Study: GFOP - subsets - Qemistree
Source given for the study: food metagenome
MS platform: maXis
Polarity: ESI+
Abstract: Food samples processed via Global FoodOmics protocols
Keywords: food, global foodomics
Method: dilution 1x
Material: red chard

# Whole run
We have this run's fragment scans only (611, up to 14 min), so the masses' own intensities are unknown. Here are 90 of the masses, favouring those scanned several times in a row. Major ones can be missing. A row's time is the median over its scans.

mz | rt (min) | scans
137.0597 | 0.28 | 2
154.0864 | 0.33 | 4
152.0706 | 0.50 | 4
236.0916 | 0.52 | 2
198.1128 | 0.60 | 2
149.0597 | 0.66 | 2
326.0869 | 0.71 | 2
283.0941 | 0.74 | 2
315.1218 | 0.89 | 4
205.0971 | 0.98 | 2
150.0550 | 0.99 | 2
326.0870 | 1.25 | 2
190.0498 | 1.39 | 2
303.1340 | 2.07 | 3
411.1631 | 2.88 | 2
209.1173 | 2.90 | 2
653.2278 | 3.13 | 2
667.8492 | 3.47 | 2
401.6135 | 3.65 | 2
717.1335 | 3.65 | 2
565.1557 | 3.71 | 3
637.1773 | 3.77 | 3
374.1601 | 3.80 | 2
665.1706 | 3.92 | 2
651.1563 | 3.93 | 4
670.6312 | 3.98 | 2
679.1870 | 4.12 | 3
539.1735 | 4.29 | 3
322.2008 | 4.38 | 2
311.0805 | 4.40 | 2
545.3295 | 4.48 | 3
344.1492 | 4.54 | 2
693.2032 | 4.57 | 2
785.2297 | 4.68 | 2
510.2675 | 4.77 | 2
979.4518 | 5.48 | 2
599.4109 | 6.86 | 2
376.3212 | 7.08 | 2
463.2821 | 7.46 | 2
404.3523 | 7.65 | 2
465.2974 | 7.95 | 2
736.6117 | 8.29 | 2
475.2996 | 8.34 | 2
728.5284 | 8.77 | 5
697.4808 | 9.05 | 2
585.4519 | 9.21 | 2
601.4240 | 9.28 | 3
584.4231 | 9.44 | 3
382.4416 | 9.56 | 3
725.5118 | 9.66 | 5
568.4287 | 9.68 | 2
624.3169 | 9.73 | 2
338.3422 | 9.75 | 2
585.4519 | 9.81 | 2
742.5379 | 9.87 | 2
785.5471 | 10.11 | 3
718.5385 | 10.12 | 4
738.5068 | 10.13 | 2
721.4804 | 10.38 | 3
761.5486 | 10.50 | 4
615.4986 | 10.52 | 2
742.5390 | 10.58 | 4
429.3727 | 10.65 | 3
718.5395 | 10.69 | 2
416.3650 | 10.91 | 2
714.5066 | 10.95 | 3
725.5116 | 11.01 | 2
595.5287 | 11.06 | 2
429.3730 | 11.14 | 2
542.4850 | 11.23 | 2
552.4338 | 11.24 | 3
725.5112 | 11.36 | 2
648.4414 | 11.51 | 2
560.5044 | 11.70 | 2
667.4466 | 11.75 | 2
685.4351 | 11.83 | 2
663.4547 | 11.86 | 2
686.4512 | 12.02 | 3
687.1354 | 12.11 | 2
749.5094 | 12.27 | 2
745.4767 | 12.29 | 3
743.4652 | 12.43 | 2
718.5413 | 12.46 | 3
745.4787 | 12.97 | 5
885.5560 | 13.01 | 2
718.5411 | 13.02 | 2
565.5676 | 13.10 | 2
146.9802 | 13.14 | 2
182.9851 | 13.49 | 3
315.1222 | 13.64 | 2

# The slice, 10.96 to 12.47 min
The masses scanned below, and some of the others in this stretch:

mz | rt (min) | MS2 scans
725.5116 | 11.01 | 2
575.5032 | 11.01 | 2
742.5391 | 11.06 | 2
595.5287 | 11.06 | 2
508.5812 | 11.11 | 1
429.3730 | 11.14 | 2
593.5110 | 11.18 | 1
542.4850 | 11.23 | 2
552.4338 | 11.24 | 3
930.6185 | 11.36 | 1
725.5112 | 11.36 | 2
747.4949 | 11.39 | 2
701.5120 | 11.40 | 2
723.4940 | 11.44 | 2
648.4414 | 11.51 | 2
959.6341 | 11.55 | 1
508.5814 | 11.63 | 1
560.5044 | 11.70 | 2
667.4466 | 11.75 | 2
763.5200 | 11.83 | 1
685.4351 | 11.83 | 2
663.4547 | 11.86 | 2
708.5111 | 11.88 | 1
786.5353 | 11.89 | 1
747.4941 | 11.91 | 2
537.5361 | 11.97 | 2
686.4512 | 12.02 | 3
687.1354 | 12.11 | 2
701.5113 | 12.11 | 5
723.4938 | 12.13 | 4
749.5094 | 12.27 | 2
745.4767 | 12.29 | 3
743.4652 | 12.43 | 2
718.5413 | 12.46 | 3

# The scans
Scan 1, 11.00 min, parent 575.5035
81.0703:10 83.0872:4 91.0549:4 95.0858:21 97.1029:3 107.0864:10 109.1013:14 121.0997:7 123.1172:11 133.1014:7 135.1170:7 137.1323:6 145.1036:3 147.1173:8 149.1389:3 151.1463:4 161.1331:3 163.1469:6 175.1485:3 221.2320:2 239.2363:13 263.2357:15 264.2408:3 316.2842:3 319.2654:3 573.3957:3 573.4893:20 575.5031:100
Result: Ion formula probably C37H67O4+.
Peak assignments:
  81.0703 C6H9+
  91.0549 C7H7+
  95.0858 C7H11+
  107.0864 C8H11+
  109.1013 C8H13+
  123.1172 C9H15+
  133.1014 C10H13+
  135.1170 C10H15+
  137.1323 C10H17+
  147.1173 C11H15+
  161.1331 C12H17+
  175.1485 C13H19+
  239.2363 C16H31O+
  575.5031 precursor

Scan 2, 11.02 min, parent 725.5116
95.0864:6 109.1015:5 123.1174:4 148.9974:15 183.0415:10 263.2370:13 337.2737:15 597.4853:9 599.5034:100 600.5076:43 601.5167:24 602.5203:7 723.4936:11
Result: Ion C41H74O8P+, likely [M+H]+ of C41H73O8P; structure open.
Peak assignments:
  95.0864 C7H11+
  109.1015 C8H13+
  123.1174 C9H15+
  183.0415 C5H12O5P+
  263.2370 C18H31O+
  337.2737 C21H37O3+
  599.5034 C39H67O4+ loss of C2H7O4P

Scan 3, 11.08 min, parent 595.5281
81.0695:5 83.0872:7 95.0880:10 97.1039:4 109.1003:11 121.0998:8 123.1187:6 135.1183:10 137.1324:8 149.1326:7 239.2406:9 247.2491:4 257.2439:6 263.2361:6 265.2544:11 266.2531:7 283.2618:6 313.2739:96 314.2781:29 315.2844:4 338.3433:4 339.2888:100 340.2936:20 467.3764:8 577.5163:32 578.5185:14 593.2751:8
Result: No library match. Formula: undetermined. Precursor loses H2O to 577.5163. Fragments with one fitting formula: 149.1326 C11H17+, 137.1324 C10H17+.

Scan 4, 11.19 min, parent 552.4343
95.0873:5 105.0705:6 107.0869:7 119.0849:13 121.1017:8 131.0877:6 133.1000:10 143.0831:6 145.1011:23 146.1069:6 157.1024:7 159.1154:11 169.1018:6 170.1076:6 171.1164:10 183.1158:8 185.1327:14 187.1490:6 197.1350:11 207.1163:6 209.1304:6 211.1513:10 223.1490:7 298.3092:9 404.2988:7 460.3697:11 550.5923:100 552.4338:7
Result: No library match. Formula: undetermined. Fragments with one fitting formula: 171.1164 C13H15+, 169.1018 C13H13+, 145.1011 C11H13+, 121.1017 C9H13+, 119.0849 C9H11+, 105.0705 C8H9+.

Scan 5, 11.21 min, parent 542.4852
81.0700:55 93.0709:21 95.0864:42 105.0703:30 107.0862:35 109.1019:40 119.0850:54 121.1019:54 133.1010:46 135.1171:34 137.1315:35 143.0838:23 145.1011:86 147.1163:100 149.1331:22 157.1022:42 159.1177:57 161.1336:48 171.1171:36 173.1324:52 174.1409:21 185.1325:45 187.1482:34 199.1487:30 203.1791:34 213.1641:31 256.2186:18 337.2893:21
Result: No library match. Formula: undetermined. Fragments with one fitting formula: 173.1324 C13H17+, 171.1171 C13H15+, 149.1331 C11H17+, 147.1163 C11H15+, 145.1011 C11H13+, 135.1171 C10H15+, 133.1010 C10H13+, 121.1019 C9H13+, 119.0850 C9H11+, 109.1019 C8H13+, 107.0862 C8H11+, 105.0703 C8H9+, 81.0700 C6H9+.

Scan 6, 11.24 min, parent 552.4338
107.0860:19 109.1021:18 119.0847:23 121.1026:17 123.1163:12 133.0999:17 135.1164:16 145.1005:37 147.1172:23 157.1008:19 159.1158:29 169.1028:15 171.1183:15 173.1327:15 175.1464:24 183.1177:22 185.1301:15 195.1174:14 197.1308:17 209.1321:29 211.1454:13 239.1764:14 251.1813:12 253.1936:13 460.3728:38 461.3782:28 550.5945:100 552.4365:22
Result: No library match. Formula: undetermined. Fragments with one fitting formula: 173.1327 C13H17+, 157.1008 C12H13+, 147.1172 C11H15+, 135.1164 C10H15+, 123.1163 C9H15+, 107.0860 C8H11+.

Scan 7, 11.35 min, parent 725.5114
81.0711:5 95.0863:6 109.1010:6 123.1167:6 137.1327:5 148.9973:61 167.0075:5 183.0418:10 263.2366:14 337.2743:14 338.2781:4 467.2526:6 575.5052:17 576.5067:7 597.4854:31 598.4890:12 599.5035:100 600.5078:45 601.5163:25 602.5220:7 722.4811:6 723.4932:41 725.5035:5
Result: Ion C41H74O8P+, likely [M+H]+ of C41H73O8P; structure open.

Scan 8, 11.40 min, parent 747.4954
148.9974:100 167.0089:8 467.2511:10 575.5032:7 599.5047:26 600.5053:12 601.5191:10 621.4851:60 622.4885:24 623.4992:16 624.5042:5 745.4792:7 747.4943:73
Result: [M+Na]+ of C41H73O8P; a weak lead is CCCCCC=CCC=CCCCCCCCC(=O)OCC(COP(=O)(O)OCC)OC(=O)CCCCCCCC=CCC=CCCCCC or something close to it. Class: Glycerophospholipids.
Peak assignments:
  148.9974 C2H7NaO4P+
  167.0089 C2H9NaO5P+
  599.5047 C39H67O4+ loss of C2H6NaO4P
  623.4992 C39H68NaO4+ loss of C2H5O4P
  747.4943 precursor

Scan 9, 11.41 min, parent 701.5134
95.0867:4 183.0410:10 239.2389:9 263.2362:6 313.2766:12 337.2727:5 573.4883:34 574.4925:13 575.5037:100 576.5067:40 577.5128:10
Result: [M+H]+ of C39H73O8P; a weak lead is 1-palmitoyl-2-linoleoyl-glycero-3-phosphoethanol, CCCCCC=CCC=CCCCCCCCC(=O)OC(COC(=O)CCCCCCCCCCCCCCC)COP(=O)(O)OCC or something close to it. Class: Glycerophospholipids.
Peak assignments:
  183.0410 C5H12O5P+
  263.2362 C18H31O+
  337.2727 C21H37O3+
  573.4883 C37H65O4+
  575.5037 C37H67O4+ loss of C2H7O4P

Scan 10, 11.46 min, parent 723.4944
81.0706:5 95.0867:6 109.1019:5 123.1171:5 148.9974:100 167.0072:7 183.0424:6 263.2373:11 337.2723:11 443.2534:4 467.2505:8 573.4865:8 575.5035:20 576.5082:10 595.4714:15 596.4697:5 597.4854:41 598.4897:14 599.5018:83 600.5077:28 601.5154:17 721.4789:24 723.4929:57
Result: [M+Na]+ of C39H73O8P; a weak lead is CCCCCC=CCC=CCCCCCCCC(=O)OCC(COP(=O)(O)OCC)OC(=O)CCCCCCCCCCCCCCC or something close to it. Class: Glycerophospholipids. This ion alone may not settle the call.
Peak assignments:
  81.0706 C6H9+
  109.1019 C8H13+
  123.1171 C9H15+
  148.9974 C2H7NaO4P+
  167.0072 C2H9NaO5P+
  263.2373 C18H31O+
  337.2723 C19H38NaO3+
  443.2534 C21H41NaO6P+
  599.5018 C37H68NaO4+ loss of C2H5O4P
  601.5154 C37H70NaO4+ loss of C2H3O4P
  723.4929 precursor

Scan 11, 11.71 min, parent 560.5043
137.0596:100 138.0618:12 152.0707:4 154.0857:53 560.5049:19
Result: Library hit: CCCCCCCCCCCCCCCCCCCCCCCCCCCC(=O)NCCc1ccc(O)c(O)c1; C36H65NO3; [M+H]+. Branching and double-bond position are not determined by this spectrum.
Peak assignments:
  137.0596 C8H9O2+
  152.0707 C8H10NO2+
  154.0857 C8H12NO2+
  560.5049 precursor

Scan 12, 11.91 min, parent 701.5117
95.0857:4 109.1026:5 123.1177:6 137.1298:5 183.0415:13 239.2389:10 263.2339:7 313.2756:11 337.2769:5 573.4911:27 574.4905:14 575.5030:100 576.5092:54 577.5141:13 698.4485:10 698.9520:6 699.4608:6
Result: [M+H]+ of C39H73O8P; a weak lead is 1-palmitoyl-2-linoleoyl-glycero-3-phosphoethanol, CCCCCC=CCC=CCCCCCCCC(=O)OC(COC(=O)CCCCCCCCCCCCCCC)COP(=O)(O)OCC or something close to it. Class: Glycerophospholipids. This scan alone may not settle the call.
Peak assignments:
  95.0857 C7H11+
  123.1177 C9H15+
  183.0415 C5H12O5P+
  575.5030 C37H67O4+ loss of C2H7O4P
  576.5092 C37H68O4+•

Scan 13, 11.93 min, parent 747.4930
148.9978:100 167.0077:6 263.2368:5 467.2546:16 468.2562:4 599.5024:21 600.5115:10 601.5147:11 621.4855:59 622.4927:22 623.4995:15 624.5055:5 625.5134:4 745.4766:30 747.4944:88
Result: [M+Na]+ of C41H73O8P; a weak lead is CCCCCC=CCC=CCCCCCCCC(=O)OCC(COP(=O)(O)OCC)OC(=O)CCCCCCCC=CCC=CCCCCC or something close to it. Class: Glycerophospholipids.
Peak assignments:
  148.9978 C2H7NaO4P+
  167.0077 C2H9NaO5P+
  263.2368 C18H31O+
  601.5147 C37H70NaO4+ loss of C4H3O4P
  623.4995 C39H68NaO4+ loss of C2H5O4P
  747.4944 precursor

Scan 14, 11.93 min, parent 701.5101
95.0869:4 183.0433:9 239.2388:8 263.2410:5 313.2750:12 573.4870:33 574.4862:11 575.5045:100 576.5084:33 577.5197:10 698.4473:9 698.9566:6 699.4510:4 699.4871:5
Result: [M+H]+ of C39H73O8P; a weak lead is 1-palmitoyl-2-linoleoyl-glycero-3-phosphoethanol, CCCCCC=CCC=CCCCCCCCC(=O)OC(COC(=O)CCCCCCCCCCCCCCC)COP(=O)(O)OCC or something close to it. Class: Glycerophospholipids. This scan alone may not settle the call.
Peak assignments:
  183.0433 C12H7O2+
  313.2750 C19H37O3+
  573.4870 C37H65O4+
  575.5045 C37H67O4+ loss of C2H7O4P
  577.5197 C37H69O4+ loss of C2H5O4P

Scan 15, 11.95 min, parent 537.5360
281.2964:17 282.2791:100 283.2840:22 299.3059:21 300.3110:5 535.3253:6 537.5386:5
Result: [M+H]+ of C34H68N2O2; a weak lead is N-[2-(hexadecanoylamino)ethyl]hexadecanamide, CCCCCCCCCCCCCCCC(=O)NCCNC(=O)CCCCCCCCCCCCCCC or something close to it. Class: Fatty Acyls.
Peak assignments:
  281.2964 C18H37N2+
  282.2791 C18H36NO+
  299.3059 C18H39N2O+
  537.5386 precursor

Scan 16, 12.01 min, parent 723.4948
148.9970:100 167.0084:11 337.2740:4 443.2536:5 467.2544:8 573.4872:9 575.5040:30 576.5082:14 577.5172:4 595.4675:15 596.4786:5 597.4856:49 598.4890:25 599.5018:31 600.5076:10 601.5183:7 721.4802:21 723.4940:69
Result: [M+Na]+ of C39H73O8P; a weak lead is 1-palmitoyl-2-linoleoyl-glycero-3-phosphoethanol, CCCCCC=CCC=CCCCCCCCC(=O)OC(COC(=O)CCCCCCCCCCCCCCC)COP(=O)(O)OCC or something close to it.
Peak assignments:
  148.9970 C2H7NaO4P+
  167.0084 C2H9NaO5P+
  337.2740 C21H37O3+
  443.2536 C21H41NaO6P+
  467.2544 C23H41NaO6P+
  575.5040 C37H67O4+ loss of C2H6NaO4P
  599.5018 C37H68NaO4+ loss of C2H5O4P
  601.5183 C37H70NaO4+ loss of C2H3O4P
  723.4940 precursor

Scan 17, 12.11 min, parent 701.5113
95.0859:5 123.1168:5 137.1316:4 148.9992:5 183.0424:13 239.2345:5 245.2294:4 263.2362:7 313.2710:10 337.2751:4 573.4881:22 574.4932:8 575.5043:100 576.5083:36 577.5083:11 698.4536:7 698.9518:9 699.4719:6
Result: [M+H]+ of C39H73O8P; a weak lead is 1-palmitoyl-2-linoleoyl-glycero-3-phosphoethanol, CCCCCC=CCC=CCCCCCCCC(=O)OC(COC(=O)CCCCCCCCCCCCCCC)COP(=O)(O)OCC or something close to it. Class: Glycerophospholipids.
Peak assignments:
  95.0859 C7H11+
  123.1168 C9H15+
  137.1316 C10H17+
  148.9992 C4H6O4P+
  183.0424 C5H12O5P+
  263.2362 C18H31O+
  337.2751 C21H37O3+
  573.4881 C37H65O4+
  575.5043 C37H67O4+ loss of C2H7O4P

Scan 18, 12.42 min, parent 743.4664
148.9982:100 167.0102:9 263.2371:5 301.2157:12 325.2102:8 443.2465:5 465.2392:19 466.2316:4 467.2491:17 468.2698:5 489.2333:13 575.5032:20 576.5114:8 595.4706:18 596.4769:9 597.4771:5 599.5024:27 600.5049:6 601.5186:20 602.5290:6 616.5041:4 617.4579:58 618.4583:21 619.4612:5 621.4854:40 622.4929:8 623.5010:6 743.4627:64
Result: Ion C41H69NaO8P+, likely [M+Na]+ of C41H69O8P; structure open. Class: Glycerophospholipids.
Peak assignments:
  148.9982 C2H7NaO4P+
  263.2371 C18H31O+
  301.2157 C20H29O2+
  601.5186 C39H69O4+ loss of C2NaO4P
  621.4854 C39H66NaO4+ loss of C2H3O4P
  623.5010 C39H68NaO4+ loss of C2HO4P
  743.4627 precursor

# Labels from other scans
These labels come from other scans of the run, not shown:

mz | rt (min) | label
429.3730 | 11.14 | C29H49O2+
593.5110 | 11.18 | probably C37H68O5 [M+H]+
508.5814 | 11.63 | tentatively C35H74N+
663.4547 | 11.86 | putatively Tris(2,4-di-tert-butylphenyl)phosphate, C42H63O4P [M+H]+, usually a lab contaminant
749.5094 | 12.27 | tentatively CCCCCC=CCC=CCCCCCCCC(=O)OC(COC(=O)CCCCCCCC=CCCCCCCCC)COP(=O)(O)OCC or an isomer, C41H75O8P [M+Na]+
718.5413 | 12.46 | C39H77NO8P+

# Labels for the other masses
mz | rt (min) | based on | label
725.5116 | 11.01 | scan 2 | probably C41H73O8P [M+H]+
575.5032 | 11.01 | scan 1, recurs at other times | tentatively C37H67O4+ (perhaps background, or a peak's tail)
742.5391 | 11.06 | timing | probably [M+NH4]+ of the molecule that gives 725.5116 (C41H73O8P)
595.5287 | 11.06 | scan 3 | unlabelled
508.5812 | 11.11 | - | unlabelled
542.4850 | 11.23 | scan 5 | unlabelled
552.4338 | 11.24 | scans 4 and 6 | unlabelled
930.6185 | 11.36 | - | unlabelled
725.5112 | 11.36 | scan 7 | probably C41H73O8P [M+H]+
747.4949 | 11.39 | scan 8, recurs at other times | tentatively CCCCCC=CCC=CCCCCCCCC(=O)OCC(COP(=O)(O)OCC)OC(=O)CCCCCCCC=CCC=CCCCCC or an isomer, C41H73O8P [M+Na]+ (perhaps background, or a peak's tail)
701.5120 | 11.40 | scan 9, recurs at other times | tentatively 1-palmitoyl-2-linoleoyl-glycero-3-phosphoethanol or an isomer, C39H73O8P [M+H]+ (perhaps background, or a peak's tail)
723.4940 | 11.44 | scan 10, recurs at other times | tentatively CCCCCC=CCC=CCCCCCCCC(=O)OCC(COP(=O)(O)OCC)OC(=O)CCCCCCCCCCCCCCC or an isomer, C39H73O8P [M+Na]+ (perhaps background, or a peak's tail)
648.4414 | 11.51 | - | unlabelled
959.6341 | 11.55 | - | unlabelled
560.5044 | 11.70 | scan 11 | putatively CCCCCCCCCCCCCCCCCCCCCCCCCCCC(=O)NCCc1ccc(O)c(O)c1 or an isomer, C36H65NO3 [M+H]+
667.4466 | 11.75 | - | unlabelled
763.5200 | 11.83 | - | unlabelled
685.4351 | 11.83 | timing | probably [M+Na]+ of the molecule that gives 663.4547 (putatively Tris(2,4-di-tert-butylphenyl)phosphate), usually a lab contaminant
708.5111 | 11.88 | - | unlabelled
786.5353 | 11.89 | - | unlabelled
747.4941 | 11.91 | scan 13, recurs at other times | tentatively CCCCCC=CCC=CCCCCCCCC(=O)OCC(COP(=O)(O)OCC)OC(=O)CCCCCCCC=CCC=CCCCCC or an isomer, C41H73O8P [M+Na]+ (perhaps background, or a peak's tail)
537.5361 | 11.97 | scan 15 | tentatively N-[2-(hexadecanoylamino)ethyl]hexadecanamide or an isomer, C34H68N2O2 [M+H]+, usually a lab contaminant
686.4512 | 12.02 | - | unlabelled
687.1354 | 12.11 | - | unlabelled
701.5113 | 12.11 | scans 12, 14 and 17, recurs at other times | tentatively 1-palmitoyl-2-linoleoyl-glycero-3-phosphoethanol or an isomer, C39H73O8P [M+H]+ (perhaps background, or a peak's tail)
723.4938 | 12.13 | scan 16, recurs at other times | tentatively 1-palmitoyl-2-linoleoyl-glycero-3-phosphoethanol or an isomer, C39H73O8P [M+Na]+ (perhaps background, or a peak's tail)
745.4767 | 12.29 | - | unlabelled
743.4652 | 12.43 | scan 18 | probably C41H69O8P [M+Na]+

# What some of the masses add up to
- At 11.01 min, 2 masses probably come from one molecule, C41H73O8P: 725.5116 [M+H]+ and 742.5391 [M+NH4]+.
- At 11.86 min, 2 masses probably come from one molecule, putatively Tris(2,4-di-tert-butylphenyl)phosphate (C42H63O4P), usually a lab contaminant: 663.4547 [M+H]+ and 685.4351 [M+Na]+.